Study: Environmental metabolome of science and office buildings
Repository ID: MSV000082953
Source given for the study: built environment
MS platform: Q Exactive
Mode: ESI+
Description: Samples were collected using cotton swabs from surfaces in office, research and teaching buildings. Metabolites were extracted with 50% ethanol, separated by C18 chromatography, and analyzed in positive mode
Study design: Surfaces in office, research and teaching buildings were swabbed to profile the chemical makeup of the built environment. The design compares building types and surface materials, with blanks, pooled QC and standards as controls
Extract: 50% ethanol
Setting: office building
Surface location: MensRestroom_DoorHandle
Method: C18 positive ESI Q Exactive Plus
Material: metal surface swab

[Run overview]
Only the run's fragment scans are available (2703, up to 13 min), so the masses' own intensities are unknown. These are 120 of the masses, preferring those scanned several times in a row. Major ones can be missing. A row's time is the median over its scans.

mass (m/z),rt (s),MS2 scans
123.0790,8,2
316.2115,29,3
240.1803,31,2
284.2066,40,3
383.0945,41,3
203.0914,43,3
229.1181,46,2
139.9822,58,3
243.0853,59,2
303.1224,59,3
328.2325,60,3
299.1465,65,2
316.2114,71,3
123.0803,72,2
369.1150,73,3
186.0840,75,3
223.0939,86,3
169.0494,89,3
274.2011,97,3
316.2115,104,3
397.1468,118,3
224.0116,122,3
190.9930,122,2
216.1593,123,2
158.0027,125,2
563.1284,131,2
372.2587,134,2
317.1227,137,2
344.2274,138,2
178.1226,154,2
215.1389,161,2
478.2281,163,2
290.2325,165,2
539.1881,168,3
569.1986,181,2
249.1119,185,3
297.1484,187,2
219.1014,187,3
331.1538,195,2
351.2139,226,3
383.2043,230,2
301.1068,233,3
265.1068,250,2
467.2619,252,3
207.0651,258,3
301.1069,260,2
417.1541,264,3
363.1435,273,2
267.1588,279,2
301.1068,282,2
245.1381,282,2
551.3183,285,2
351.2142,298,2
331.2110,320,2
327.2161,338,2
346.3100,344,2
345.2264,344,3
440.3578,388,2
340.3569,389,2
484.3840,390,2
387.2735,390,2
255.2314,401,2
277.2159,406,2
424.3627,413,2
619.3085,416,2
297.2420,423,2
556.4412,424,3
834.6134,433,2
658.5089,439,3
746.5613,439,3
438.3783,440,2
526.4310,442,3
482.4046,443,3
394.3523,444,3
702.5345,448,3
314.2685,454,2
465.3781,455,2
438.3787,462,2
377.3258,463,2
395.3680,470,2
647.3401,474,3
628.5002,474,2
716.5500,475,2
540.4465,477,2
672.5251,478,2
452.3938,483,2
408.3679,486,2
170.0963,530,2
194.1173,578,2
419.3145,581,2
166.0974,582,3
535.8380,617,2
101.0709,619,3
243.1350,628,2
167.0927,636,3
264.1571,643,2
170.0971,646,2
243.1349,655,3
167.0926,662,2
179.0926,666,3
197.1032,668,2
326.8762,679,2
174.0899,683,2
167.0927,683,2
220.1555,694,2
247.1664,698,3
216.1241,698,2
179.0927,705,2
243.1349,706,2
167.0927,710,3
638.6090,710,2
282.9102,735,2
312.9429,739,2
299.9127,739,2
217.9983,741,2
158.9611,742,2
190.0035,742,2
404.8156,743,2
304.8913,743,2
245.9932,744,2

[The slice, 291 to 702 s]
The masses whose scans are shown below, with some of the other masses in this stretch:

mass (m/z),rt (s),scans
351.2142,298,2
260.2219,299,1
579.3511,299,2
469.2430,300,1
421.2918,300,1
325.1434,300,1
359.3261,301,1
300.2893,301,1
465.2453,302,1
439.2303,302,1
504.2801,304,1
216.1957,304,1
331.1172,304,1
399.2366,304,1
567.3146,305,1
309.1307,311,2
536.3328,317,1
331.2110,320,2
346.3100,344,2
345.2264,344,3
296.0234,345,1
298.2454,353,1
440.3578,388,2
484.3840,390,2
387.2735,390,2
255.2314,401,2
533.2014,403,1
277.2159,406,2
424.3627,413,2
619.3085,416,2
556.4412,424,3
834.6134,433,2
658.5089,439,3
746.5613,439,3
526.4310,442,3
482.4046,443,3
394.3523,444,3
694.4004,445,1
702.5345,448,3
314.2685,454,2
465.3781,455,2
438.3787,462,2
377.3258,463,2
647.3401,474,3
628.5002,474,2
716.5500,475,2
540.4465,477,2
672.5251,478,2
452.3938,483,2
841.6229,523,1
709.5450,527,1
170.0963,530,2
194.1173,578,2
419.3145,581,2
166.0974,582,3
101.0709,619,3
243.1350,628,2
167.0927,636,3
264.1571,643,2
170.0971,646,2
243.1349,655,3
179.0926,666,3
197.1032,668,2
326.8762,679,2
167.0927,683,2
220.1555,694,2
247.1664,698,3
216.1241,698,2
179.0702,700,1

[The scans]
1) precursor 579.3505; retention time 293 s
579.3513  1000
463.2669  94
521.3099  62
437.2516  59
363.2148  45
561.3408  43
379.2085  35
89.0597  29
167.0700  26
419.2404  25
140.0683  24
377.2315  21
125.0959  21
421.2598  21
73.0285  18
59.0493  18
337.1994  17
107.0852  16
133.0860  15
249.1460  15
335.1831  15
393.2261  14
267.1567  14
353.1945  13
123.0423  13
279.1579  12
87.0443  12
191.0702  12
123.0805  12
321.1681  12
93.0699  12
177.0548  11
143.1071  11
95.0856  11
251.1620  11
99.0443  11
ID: Mass differences fit H2O to 561.3408. Low-mass fragments fit 133.0860 C6H13O3+, 125.0959 C8H13O+, 123.0805 C8H11O+, 107.0852 C8H11+, 99.0443 C5H7O2+, 95.0856 C7H11+, 93.0699 C7H9+, 89.0597 C4H9O2+, 87.0443 C4H7O2+, 73.0285 C3H5O2+, 59.0493 C3H7O+. Possible markers: 133.0860 (polyethylene glycol unit), 89.0597 (polyethylene glycol unit). Tentative formulas, best first: C30H52NaO9+, score 0.50. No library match.

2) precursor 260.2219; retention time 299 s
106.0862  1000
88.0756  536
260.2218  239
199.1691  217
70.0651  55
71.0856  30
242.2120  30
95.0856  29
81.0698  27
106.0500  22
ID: [M+H]+ of C14H29NO3, probably N,N-bis(2-hydroxyethyl)decanamide, CCCCCCCCCC(=O)N(CCO)CCO. Likely class: Fatty Acyls.
Possible structures for C14H29NO3 [M+H]+ (probability): N,N-bis(2-hydroxyethyl)decanamide, CCCCCCCCCC(=O)N(CCO)CCO, p=0.77 | something else, p=0.23
Annotated peaks: 260.2218 C14H30NO3+ precursor | 199.1691 C12H23O2+ (loss of C2H7NO) | 106.0862 C4H12NO2+ (loss of C10H18O) | 88.0756 C4H10NO+ (loss of C10H20O2) | 70.0651 C4H8N+ (loss of C10H22O3)

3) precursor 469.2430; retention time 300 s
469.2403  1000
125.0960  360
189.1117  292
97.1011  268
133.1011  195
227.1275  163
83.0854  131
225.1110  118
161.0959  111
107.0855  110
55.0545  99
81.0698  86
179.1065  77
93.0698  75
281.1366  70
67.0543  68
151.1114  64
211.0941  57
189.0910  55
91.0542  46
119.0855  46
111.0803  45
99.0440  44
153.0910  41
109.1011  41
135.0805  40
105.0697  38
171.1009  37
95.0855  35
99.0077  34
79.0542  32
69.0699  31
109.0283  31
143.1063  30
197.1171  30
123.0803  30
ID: Best ion formula, uncertain: C24H37O9+.
Annotated peaks: 469.2403 C24H37O9+ precursor | 227.1275 C12H19O4+ | 225.1110 C12H17O4+ | 197.1171 C11H17O3+ | 189.1117 C9H17O4+ | 189.0910 C12H13O2+ | 179.1065 C11H15O2+ | 171.1009 C9H15O3+ | 161.0959 C11H13O+ | 153.0910 C9H13O2+ | 151.1114 C10H15O+ | 143.1063 C8H15O2+ | 135.0805 C9H11O+ | 133.1011 C10H13+ | 125.0960 C8H13O+ | 123.0803 C8H11O+ | 119.0855 C9H11+ | 111.0803 C7H11O+ | 109.1011 C8H13+ | 109.0283 C6H5O2+ | 107.0855 C8H11+ | 105.0697 C8H9+ | 99.0440 C5H7O2+ | 99.0077 C4H3O3+ | 97.1011 C7H13+ | 95.0855 C7H11+ | 93.0698 C7H9+ | 91.0542 C7H7+ | 83.0854 C6H11+ | 81.0698 C6H9+ | 79.0542 C6H7+ | 69.0699 C5H9+ | 67.0543 C5H7+ | 55.0545 C4H7+

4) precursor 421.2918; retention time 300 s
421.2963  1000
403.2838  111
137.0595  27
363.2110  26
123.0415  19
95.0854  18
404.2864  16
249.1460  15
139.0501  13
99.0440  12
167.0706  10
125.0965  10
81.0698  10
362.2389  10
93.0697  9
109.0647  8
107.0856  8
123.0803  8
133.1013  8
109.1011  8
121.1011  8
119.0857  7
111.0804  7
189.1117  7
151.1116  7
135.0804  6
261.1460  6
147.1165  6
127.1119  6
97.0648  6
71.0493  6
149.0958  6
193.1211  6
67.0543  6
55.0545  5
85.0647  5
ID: Low-mass fragments fit 167.0706 C9H11O3+, 151.1116 C10H15O+, 149.0958 C10H13O+, 147.1165 C11H15+, 139.0501 C6H7N2O2+, 135.0804 C9H11O+, 133.1013 C10H13+, 127.1119 C8H15O+, 125.0965 C8H13O+, 123.0803 C8H11O+, 121.1011 C9H13+, 119.0857 C9H11+, 111.0804 C7H11O+, 109.1011 C8H13+, 109.0647 C7H9O+, 107.0856 C8H11+, 99.0440 C5H7O2+, 97.0648 C6H9O+, 95.0854 C7H11+, 93.0697 C7H9+, 81.0698 C6H9+, 71.0493 C4H7O+, 67.0543 C5H7+. Formula: undetermined. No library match.

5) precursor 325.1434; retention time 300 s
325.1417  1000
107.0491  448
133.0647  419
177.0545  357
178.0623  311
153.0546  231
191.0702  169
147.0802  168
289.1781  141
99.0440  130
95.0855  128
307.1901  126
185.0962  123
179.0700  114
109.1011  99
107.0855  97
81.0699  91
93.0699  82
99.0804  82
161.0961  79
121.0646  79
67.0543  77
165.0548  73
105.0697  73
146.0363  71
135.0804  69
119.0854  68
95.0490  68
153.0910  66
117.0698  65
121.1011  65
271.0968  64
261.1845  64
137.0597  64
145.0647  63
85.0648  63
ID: Best ion formula, uncertain: C20H21O4+. This scan alone may not settle the call.
Annotated peaks: 325.1417 C20H21O4+ precursor | 271.0968 C16H15O4+ (loss of C4H6) | 191.0702 C11H11O3+ (loss of C9H10O) | 185.0962 C13H13O+ (loss of C7H8O3) | 179.0700 C10H11O3+ (loss of C10H10O) | 178.0623 C10H10O3+• | 177.0545 C10H9O3+ (loss of C10H12O) | 165.0548 C9H9O3+ (loss of C11H12O) | 161.0961 C11H13O+ (loss of C9H8O3) | 153.0910 C9H13O2+ (loss of C11H8O2) | 153.0546 C8H9O3+ (loss of C12H12O) | 147.0802 C10H11O+ (loss of C10H10O3) | 146.0363 C9H6O2+• | 145.0647 C10H9O+ (loss of C10H12O3) | 137.0597 C8H9O2+ (loss of C12H12O2) | 135.0804 C9H11O+ (loss of C11H10O3) | 133.0647 C9H9O+ (loss of C11H12O3) | 121.1011 C9H13+ | 121.0646 C8H9O+ | 119.0854 C9H11+ | 117.0698 C9H9+ | 109.1011 C8H13+ | 107.0855 C8H11+ | 107.0491 C7H7O+ | 105.0697 C8H9+ | 99.0804 C6H11O+ | 99.0440 C5H7O2+ | 95.0855 C7H11+ | 95.0490 C6H7O+ | 93.0699 C7H9+ | 85.0648 C5H9O+ | 81.0699 C6H9+ | 67.0543 C5H7+

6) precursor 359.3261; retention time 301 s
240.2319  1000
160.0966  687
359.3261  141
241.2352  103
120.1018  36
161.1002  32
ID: [M]+ of C20H43N2O3; probably CCCCCCCCCCCC(=O)NCCC[N+](C)(C)CC(O)CO or a near isomer. Likely class: Fatty Acyls.
Annotated peaks: 359.3261 C20H43N2O3+ precursor | 240.2319 C15H30NO+ (loss of C5H13NO2) | 160.0966 C7H14NO3+ (loss of C13H29N)

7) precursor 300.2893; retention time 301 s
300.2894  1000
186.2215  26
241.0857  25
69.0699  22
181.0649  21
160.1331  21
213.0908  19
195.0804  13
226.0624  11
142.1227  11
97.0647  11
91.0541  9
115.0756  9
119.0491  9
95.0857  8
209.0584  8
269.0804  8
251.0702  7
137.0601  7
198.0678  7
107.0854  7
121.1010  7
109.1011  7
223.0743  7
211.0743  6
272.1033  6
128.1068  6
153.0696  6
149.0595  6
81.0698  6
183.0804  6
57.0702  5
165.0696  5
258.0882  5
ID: Best ion formula, uncertain: C18H38NO2+.

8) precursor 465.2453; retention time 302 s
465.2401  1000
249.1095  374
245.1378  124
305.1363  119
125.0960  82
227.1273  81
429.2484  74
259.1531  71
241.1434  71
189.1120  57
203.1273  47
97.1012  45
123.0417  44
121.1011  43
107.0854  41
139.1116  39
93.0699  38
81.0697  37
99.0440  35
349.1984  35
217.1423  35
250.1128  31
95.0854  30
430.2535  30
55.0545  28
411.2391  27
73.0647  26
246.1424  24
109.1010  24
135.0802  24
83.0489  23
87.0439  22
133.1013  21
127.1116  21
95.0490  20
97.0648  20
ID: Low-mass fragments fit 139.1116 C9H15O+, 135.0802 C9H11O+, 133.1013 C10H13+, 127.1116 C8H15O+, 125.0960 C8H13O+, 121.1011 C9H13+, 109.1010 C8H13+, 107.0854 C8H11+, 99.0440 C5H7O2+, 97.1012 C7H13+, 97.0648 C6H9O+, 95.0854 C7H11+, 95.0490 C6H7O+, 93.0699 C7H9+, 87.0439 C4H7O2+, 83.0489 C5H7O+, 81.0697 C6H9+, 73.0647 C4H9O+, 55.0545 C4H7+. Tentative formulas, best first: C23H38NaO8+, score 0.14. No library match.

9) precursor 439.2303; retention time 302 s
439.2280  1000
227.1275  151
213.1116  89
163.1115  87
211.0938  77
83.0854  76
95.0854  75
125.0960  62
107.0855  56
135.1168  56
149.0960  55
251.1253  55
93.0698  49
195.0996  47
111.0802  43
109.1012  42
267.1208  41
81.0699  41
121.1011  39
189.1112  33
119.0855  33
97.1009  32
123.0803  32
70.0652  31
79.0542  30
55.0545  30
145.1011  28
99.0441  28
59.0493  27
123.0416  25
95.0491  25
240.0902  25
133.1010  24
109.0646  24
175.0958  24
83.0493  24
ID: Low-mass fragments fit 163.1115 C11H15O+, 149.0960 C10H13O+, 145.1011 C11H13+, 135.1168 C10H15+, 133.1010 C10H13+, 125.0960 C8H13O+, 123.0803 C8H11O+, 121.1011 C9H13+, 119.0855 C9H11+, 111.0802 C7H11O+, 109.1012 C8H13+, 109.0646 C7H9O+, 107.0855 C8H11+, 99.0441 C5H7O2+, 97.1009 C7H13+, 95.0854 C7H11+, 95.0491 C6H7O+, 93.0698 C7H9+, 83.0854 C6H11+, 83.0493 C5H7O+, 81.0699 C6H9+, 79.0542 C6H7+, 70.0652 C4H8N+, 59.0493 C3H7O+, 55.0545 C4H7+. Possible markers: 70.0652 (proline immonium). Formula: undetermined. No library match.

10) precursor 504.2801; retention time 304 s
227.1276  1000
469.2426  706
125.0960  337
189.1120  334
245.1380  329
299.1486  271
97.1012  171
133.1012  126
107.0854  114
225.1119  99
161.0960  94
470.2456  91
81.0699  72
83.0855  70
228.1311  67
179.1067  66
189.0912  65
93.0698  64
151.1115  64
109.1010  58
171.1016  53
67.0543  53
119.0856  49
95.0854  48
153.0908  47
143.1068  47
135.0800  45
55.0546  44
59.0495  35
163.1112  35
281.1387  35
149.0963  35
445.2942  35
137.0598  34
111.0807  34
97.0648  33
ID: Likely formula C24H38O10 ([M+NH4]+, ion C24H42NO10+). This scan alone may not settle the call.
Annotated peaks: 469.2426 C24H37O9+ (loss of H2O + NH3) | 299.1486 C15H23O6+ | 245.1380 C12H21O5+ | 227.1276 C12H19O4+ | 225.1119 C12H17O4+ | 189.1120 C9H17O4+ | 189.0912 C12H13O2+ | 179.1067 C11H15O2+ | 171.1016 C9H15O3+ | 161.0960 C11H13O+ | 153.0908 C9H13O2+ | 151.1115 C10H15O+ | 143.1068 C8H15O2+ | 135.0800 C9H11O+ | 133.1012 C10H13+ | 125.0960 C8H13O+ | 119.0856 C9H11+ | 109.1010 C8H13+ | 107.0854 C8H11+ | 97.1012 C7H13+ | 95.0854 C7H11+ | 93.0698 C7H9+ | 83.0855 C6H11+ | 81.0699 C6H9+ | 67.0543 C5H7+ | 55.0546 C4H7+

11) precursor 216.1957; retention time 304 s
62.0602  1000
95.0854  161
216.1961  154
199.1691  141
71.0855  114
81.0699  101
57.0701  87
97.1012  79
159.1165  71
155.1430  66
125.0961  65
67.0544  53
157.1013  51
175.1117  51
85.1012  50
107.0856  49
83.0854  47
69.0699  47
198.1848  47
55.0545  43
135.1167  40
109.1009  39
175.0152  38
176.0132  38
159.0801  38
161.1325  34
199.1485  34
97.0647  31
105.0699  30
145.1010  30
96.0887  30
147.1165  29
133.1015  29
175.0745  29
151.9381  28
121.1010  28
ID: [M+H]+ of C12H25NO2; best candidate, uncertain: NAE 10:0, CCCCCCCCCC(=O)NCCO. Likely class: Organonitrogen compounds.
Possible structures for C12H25NO2 [M+H]+ (probability): NAE 10:0, CCCCCCCCCC(=O)NCCO, p=0.62 | 1-(2-hydroxyethylamino)dec-1-en-2-ol, CCCCCCCCC(O)=CNCCO, p=0.03 | something else, p=0.35
Annotated peaks: 216.1961 C12H26NO2+ precursor | 199.1691 C12H23O2+ (loss of NH3) | 198.1848 C12H24NO+ (loss of H2O) | 155.1430 C10H19O+ (loss of C2H7NO) | 135.1167 C10H15+ | 107.0856 C8H11+ | 97.1012 C7H13+ (loss of C5H13NO2) | 95.0854 C7H11+ | 85.1012 C6H13+ (loss of C6H13NO2) | 83.0854 C6H11+ (loss of C6H15NO2) | 81.0699 C6H9+ | 71.0855 C5H11+ (loss of C7H15NO2) | 69.0699 C5H9+ (loss of C7H17NO2) | 67.0544 C5H7+ | 62.0602 C2H8NO+ (loss of C10H18O) | 57.0701 C4H9+ (loss of C8H17NO2) | 55.0545 C4H7+ (loss of C8H19NO2)

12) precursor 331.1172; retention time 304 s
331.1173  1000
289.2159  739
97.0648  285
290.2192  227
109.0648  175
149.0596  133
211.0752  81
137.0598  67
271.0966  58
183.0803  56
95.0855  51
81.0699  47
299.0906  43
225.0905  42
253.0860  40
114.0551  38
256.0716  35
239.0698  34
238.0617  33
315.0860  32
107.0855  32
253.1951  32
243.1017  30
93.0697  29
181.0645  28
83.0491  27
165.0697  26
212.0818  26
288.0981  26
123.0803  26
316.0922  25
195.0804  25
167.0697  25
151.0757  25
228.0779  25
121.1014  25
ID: Likely formula C18H18O6 ([M+H]+, ion C18H19O6+).

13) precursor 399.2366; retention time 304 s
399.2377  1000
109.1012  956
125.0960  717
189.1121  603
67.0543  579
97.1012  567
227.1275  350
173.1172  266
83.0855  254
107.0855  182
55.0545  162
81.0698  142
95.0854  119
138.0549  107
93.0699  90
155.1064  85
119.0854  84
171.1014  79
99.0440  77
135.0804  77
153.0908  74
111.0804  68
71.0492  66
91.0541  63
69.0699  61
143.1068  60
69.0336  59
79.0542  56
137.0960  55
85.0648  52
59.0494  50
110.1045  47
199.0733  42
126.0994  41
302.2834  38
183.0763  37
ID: Likely formula C21H34O7 ([M+H]+, ion C21H35O7+).
Annotated peaks: 399.2377 C21H35O7+ precursor | 227.1275 C12H19O4+ (loss of C9H16O3) | 189.1121 C9H17O4+ | 173.1172 C9H17O3+ | 171.1014 C9H15O3+ | 155.1064 C9H15O2+ | 153.0908 C9H13O2+ | 143.1068 C8H15O2+ | 137.0960 C9H13O+ | 135.0804 C9H11O+ | 125.0960 C8H13O+ | 119.0854 C9H11+ | 111.0804 C7H11O+ | 109.1012 C8H13+ | 107.0855 C8H11+ | 99.0440 C5H7O2+ | 97.1012 C7H13+ | 95.0854 C7H11+ | 93.0699 C7H9+ | 91.0541 C7H7+ | 85.0648 C5H9O+ | 83.0855 C6H11+ | 81.0698 C6H9+ | 79.0542 C6H7+ | 71.0492 C4H7O+ | 69.0699 C5H9+ | 69.0336 C4H5O+ | 67.0543 C5H7+ | 59.0494 C3H7O+ | 55.0545 C4H7+

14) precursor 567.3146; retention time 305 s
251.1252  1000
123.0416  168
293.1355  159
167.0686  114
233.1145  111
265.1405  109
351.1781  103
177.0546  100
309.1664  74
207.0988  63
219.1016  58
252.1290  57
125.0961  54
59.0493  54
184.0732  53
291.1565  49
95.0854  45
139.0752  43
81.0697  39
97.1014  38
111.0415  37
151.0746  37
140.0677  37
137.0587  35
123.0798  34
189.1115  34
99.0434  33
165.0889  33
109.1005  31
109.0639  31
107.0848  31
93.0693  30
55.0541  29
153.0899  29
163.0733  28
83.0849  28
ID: Best ion formula, uncertain: C30H47O10+. This scan alone may not settle the call. Much of the strong signal is not assigned to this ion.

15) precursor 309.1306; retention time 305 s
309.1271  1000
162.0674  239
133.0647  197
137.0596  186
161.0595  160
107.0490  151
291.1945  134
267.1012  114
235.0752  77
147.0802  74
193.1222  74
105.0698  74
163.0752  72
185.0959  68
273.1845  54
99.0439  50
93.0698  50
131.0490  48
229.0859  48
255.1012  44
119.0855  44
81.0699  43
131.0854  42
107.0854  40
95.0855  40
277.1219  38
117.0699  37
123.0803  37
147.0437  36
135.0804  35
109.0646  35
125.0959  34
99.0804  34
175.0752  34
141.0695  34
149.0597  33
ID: Low-mass fragments fit 141.0695 C11H9+, 137.0596 C8H9O2+, 135.0804 C9H11O+, 131.0854 C10H11+, 125.0959 C8H13O+, 123.0803 C8H11O+, 119.0855 C9H11+, 117.0699 C9H9+, 109.0646 C7H9O+, 107.0854 C8H11+, 107.0490 C7H7O+, 105.0698 C8H9+, 99.0804 C6H11O+, 99.0439 C5H7O2+, 95.0855 C7H11+, 93.0698 C7H9+, 81.0699 C6H9+. Formula: undetermined. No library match.

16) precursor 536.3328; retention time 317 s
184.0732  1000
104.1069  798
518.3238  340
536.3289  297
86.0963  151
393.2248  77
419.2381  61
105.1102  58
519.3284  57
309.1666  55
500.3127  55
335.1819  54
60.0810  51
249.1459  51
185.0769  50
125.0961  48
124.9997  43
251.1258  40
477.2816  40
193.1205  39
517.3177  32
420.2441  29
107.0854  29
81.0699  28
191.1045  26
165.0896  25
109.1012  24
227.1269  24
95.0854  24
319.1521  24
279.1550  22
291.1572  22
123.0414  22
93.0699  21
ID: A weak lead: LPC 18:2;O, C26H50NO8P, [M+H]+.
Annotated peaks: 536.3289 C26H51NO8P+ precursor | 518.3238 C26H49NO7P+ (loss of H2O) | 500.3127 C26H47NO6P+ (loss of 2 H2O) | 184.0732 C5H15NO4P+ | 125.0961 C8H13O+ | 124.9997 C2H6O4P+ | 104.1069 C5H14NO+ | 86.0963 C5H12N+ | 60.0810 C3H10N+

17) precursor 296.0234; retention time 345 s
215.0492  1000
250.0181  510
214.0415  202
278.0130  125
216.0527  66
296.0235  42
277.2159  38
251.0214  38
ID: [M+H]+ of C14H11Cl2NO2, probably Diclofenac, O=C(O)Cc1ccccc1Nc1c(Cl)cccc1Cl. Likely class: Benzene and substituted derivatives.
Possible structures for C14H11Cl2NO2 [M+H]+ (probability): Diclofenac, O=C(O)Cc1ccccc1Nc1c(Cl)cccc1Cl, p=0.79 | 2-[3-amino-2-(2,6-dichlorophenyl)phenyl]acetic acid, Nc1cccc(CC(=O)O)c1-c1c(Cl)cccc1Cl, p=0.05 | something else, p=0.16
Annotated peaks: 296.0235 C14H12Cl2NO2+ precursor | 278.0130 C14H10Cl2NO+ (loss of H2O) | 250.0181 C13H10Cl2N+ (loss of CH2O2) | 215.0492 C13H10ClN+• | 214.0415 C13H9ClN+ (loss of CH3ClO2)

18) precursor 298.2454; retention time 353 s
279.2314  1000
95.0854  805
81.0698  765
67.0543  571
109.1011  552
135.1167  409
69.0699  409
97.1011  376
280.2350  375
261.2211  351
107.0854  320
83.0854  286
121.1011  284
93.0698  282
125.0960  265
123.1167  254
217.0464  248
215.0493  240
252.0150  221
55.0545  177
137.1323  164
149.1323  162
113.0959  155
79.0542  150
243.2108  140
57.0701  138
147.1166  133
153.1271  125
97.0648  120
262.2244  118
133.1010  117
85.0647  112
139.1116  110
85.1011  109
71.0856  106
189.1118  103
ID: The ion is C18H33O3+. What was isolated is the M+1 isotope of that ion.

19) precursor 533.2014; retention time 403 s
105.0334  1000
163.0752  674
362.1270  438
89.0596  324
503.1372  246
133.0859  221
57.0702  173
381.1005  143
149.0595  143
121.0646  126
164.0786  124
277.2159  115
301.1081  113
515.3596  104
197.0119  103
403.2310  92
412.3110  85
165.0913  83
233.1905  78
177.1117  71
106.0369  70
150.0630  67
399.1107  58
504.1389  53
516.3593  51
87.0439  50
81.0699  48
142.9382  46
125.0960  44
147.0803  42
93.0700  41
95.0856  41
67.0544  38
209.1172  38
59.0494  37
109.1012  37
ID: Best ion formula, uncertain: C27H33O11+.
Annotated peaks: 233.1905 C16H25O+ | 177.1117 C8H17O4+ | 165.0913 C10H13O2+ | 163.0752 C10H11O2+ | 149.0595 C9H9O2+ | 147.0803 C10H11O+ | 133.0859 C6H13O3+ | 125.0960 C8H13O+ | 121.0646 C8H9O+ | 105.0334 C7H5O+ | 95.0856 C7H11+ | 93.0700 C7H9+ | 89.0596 C4H9O2+ | 87.0439 C4H7O2+ | 81.0699 C6H9+ | 57.0702 C4H9+

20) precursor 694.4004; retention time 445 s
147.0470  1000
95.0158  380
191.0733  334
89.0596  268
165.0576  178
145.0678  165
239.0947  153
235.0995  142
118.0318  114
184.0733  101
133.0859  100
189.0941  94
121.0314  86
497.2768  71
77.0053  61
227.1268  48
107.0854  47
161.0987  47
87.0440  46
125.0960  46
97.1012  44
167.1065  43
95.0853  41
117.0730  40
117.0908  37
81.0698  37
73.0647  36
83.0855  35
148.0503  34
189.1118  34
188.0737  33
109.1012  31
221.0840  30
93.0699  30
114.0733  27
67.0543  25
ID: Low-mass fragments fit 133.0859 C6H13O3+, 89.0596 C4H9O2+. Possible markers: 89.0596 (polyethylene glycol unit). Formula: undetermined. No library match.

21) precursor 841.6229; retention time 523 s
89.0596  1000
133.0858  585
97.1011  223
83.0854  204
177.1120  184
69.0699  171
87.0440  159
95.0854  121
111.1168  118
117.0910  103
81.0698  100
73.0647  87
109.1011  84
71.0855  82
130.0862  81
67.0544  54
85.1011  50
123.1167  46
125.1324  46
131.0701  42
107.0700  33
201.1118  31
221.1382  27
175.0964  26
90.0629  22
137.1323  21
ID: Best ion formula, uncertain: C44H89O14+.
Annotated peaks: 177.1120 C8H17O4+ | 133.0858 C6H13O3+ | 131.0701 C6H11O3+ | 125.1324 C9H17+ | 123.1167 C9H15+ | 117.0910 C6H13O2+ | 111.1168 C8H15+ | 109.1011 C8H13+ | 97.1011 C7H13+ | 95.0854 C7H11+ | 89.0596 C4H9O2+ | 87.0440 C4H7O2+ | 85.1011 C6H13+ | 83.0854 C6H11+ | 81.0698 C6H9+ | 73.0647 C4H9O+ | 71.0855 C5H11+ | 69.0699 C5H9+ | 67.0544 C5H7+

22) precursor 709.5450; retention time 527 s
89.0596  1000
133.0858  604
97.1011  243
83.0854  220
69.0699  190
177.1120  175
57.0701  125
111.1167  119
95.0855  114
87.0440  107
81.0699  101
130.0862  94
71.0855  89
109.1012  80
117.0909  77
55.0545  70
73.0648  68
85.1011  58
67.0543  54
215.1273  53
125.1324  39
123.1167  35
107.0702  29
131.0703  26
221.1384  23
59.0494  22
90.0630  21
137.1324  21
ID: [M+H]+ of C38H76O11; a weak lead is CCCCCCCCC=CCCCCCCCCOCCOCCOCCOCCOCCOCCOCCOCCOCCOCCO or something close to it.
Possible structures for C38H76O11 [M+H]+ (probability): CCCCCCCCC=CCCCCCCCCOCCOCCOCCOCCOCCOCCOCCOCCOCCOCCO, p=0.33 | something else, p=0.67
Annotated peaks: 215.1273 C11H19O4+ | 117.0909 C6H13O2+ | 111.1167 C8H15+ | 109.1012 C8H13+ | 97.1011 C7H13+ | 95.0855 C7H11+ | 87.0440 C4H7O2+ | 85.1011 C6H13+ | 83.0854 C6H11+ | 81.0699 C6H9+ | 73.0648 C4H9O+ | 71.0855 C5H11+ | 69.0699 C5H9+ | 67.0543 C5H7+ | 57.0701 C4H9+ | 55.0545 C4H7+

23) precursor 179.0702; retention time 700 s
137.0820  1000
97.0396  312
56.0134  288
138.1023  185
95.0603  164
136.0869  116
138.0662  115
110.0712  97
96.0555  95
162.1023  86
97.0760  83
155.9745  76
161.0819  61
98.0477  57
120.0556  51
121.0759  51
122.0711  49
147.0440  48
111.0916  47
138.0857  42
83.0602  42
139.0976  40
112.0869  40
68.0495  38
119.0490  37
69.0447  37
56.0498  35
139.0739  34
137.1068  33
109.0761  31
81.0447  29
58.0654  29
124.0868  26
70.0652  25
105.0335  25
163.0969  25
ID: Best ion formula, uncertain: C10H11O3+. The call may need more than this one scan. Much of the strong signal is not assigned to this ion.

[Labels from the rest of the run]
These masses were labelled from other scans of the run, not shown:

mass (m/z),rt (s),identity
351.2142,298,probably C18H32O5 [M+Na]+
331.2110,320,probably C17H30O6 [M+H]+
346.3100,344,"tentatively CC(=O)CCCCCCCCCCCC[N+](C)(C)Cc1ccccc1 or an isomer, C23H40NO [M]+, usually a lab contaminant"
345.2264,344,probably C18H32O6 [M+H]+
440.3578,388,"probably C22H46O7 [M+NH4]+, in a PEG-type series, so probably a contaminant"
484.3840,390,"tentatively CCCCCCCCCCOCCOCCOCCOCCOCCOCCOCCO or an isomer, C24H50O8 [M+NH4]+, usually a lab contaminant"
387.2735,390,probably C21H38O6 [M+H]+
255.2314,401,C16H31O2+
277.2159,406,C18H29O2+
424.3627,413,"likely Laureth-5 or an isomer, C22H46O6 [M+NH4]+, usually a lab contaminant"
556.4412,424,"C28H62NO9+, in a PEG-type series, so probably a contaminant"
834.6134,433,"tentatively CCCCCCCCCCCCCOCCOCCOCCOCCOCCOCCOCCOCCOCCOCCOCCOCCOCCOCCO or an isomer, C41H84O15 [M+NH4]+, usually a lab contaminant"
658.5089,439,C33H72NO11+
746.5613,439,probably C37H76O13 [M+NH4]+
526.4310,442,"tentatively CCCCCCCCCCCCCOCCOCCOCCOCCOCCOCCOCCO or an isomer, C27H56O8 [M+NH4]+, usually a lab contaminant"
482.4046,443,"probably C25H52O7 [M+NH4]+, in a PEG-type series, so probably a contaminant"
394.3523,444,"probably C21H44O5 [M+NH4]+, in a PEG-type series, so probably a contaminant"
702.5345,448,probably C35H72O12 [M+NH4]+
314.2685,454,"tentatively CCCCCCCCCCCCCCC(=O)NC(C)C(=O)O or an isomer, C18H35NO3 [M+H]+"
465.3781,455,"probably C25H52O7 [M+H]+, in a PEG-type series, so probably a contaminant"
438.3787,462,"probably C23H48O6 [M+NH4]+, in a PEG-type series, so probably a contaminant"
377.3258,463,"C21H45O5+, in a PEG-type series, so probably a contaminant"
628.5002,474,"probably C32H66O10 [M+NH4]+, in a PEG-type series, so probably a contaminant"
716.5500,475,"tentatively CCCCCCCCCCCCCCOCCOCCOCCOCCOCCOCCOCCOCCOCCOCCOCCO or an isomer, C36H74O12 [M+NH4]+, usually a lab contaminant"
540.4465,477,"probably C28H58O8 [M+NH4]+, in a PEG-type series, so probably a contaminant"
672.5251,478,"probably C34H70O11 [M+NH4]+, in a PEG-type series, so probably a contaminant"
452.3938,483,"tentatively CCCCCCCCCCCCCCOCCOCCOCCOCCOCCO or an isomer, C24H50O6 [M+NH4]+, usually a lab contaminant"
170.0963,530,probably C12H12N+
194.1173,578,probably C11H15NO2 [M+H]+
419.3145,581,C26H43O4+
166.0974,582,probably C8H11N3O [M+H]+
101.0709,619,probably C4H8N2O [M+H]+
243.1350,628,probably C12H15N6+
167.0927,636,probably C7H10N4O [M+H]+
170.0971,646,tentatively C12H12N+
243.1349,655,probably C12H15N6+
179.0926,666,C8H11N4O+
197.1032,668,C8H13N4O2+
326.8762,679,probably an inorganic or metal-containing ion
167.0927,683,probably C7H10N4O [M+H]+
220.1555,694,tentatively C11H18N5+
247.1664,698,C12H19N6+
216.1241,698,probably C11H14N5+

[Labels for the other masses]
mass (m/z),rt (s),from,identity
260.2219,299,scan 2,"likely N,N-bis(2-hydroxyethyl)decanamide, C14H29NO3 [M+H]+, usually a lab contaminant"
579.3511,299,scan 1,unknown
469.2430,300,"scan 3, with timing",probably [M+H-H2O]+ of the molecule that gives 504.2801 (C24H38O10)
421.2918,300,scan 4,unknown
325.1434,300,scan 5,tentatively C20H21O4+
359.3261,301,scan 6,"likely CCCCCCCCCCCC(=O)NCCC[N+](C)(C)CC(O)CO or an isomer, C20H43N2O3 [M]+, usually a lab contaminant"
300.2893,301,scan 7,tentatively C18H38NO2+
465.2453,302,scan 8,unknown
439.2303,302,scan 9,unknown
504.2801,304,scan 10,probably C24H38O10 [M+NH4]+
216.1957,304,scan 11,"tentatively NAE 10:0, C12H25NO2 [M+H]+"
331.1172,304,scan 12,probably C18H18O6 [M+H]+
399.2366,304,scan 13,probably C21H34O7 [M+H]+
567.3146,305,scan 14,tentatively C30H47O10+ (the spectrum may be mixed)
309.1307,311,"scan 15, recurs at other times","unknown (perhaps background, or a peak's tail)"
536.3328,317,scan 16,"tentatively LPC 18:2;O, C26H50NO8P [M+H]+"
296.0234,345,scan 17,"likely Diclofenac, C14H11Cl2NO2 [M+H]+"
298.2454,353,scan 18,perhaps an isotope peak of C18H33O3+
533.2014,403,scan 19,tentatively C27H33O11+
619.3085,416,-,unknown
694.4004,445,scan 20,unknown
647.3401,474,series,"likely an ethoxylated polymer, in a series 44.026 Da apart in neutral mass"
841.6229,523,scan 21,tentatively C44H89O14+
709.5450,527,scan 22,"tentatively CCCCCCCCC=CCCCCCCCCOCCOCCOCCOCCOCCOCCOCCOCCOCCOCCO or an isomer, C38H76O11 [M+H]+, usually a lab contaminant"
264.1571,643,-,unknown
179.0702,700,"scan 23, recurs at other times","tentatively C10H11O3+ (the spectrum may be mixed) (perhaps background, or a peak's tail)"

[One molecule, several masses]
- At 304 s, 2 masses probably come from one molecule, C24H38O10: 504.2801 [M+NH4]+ and 469.2430 [M+H-H2O]+.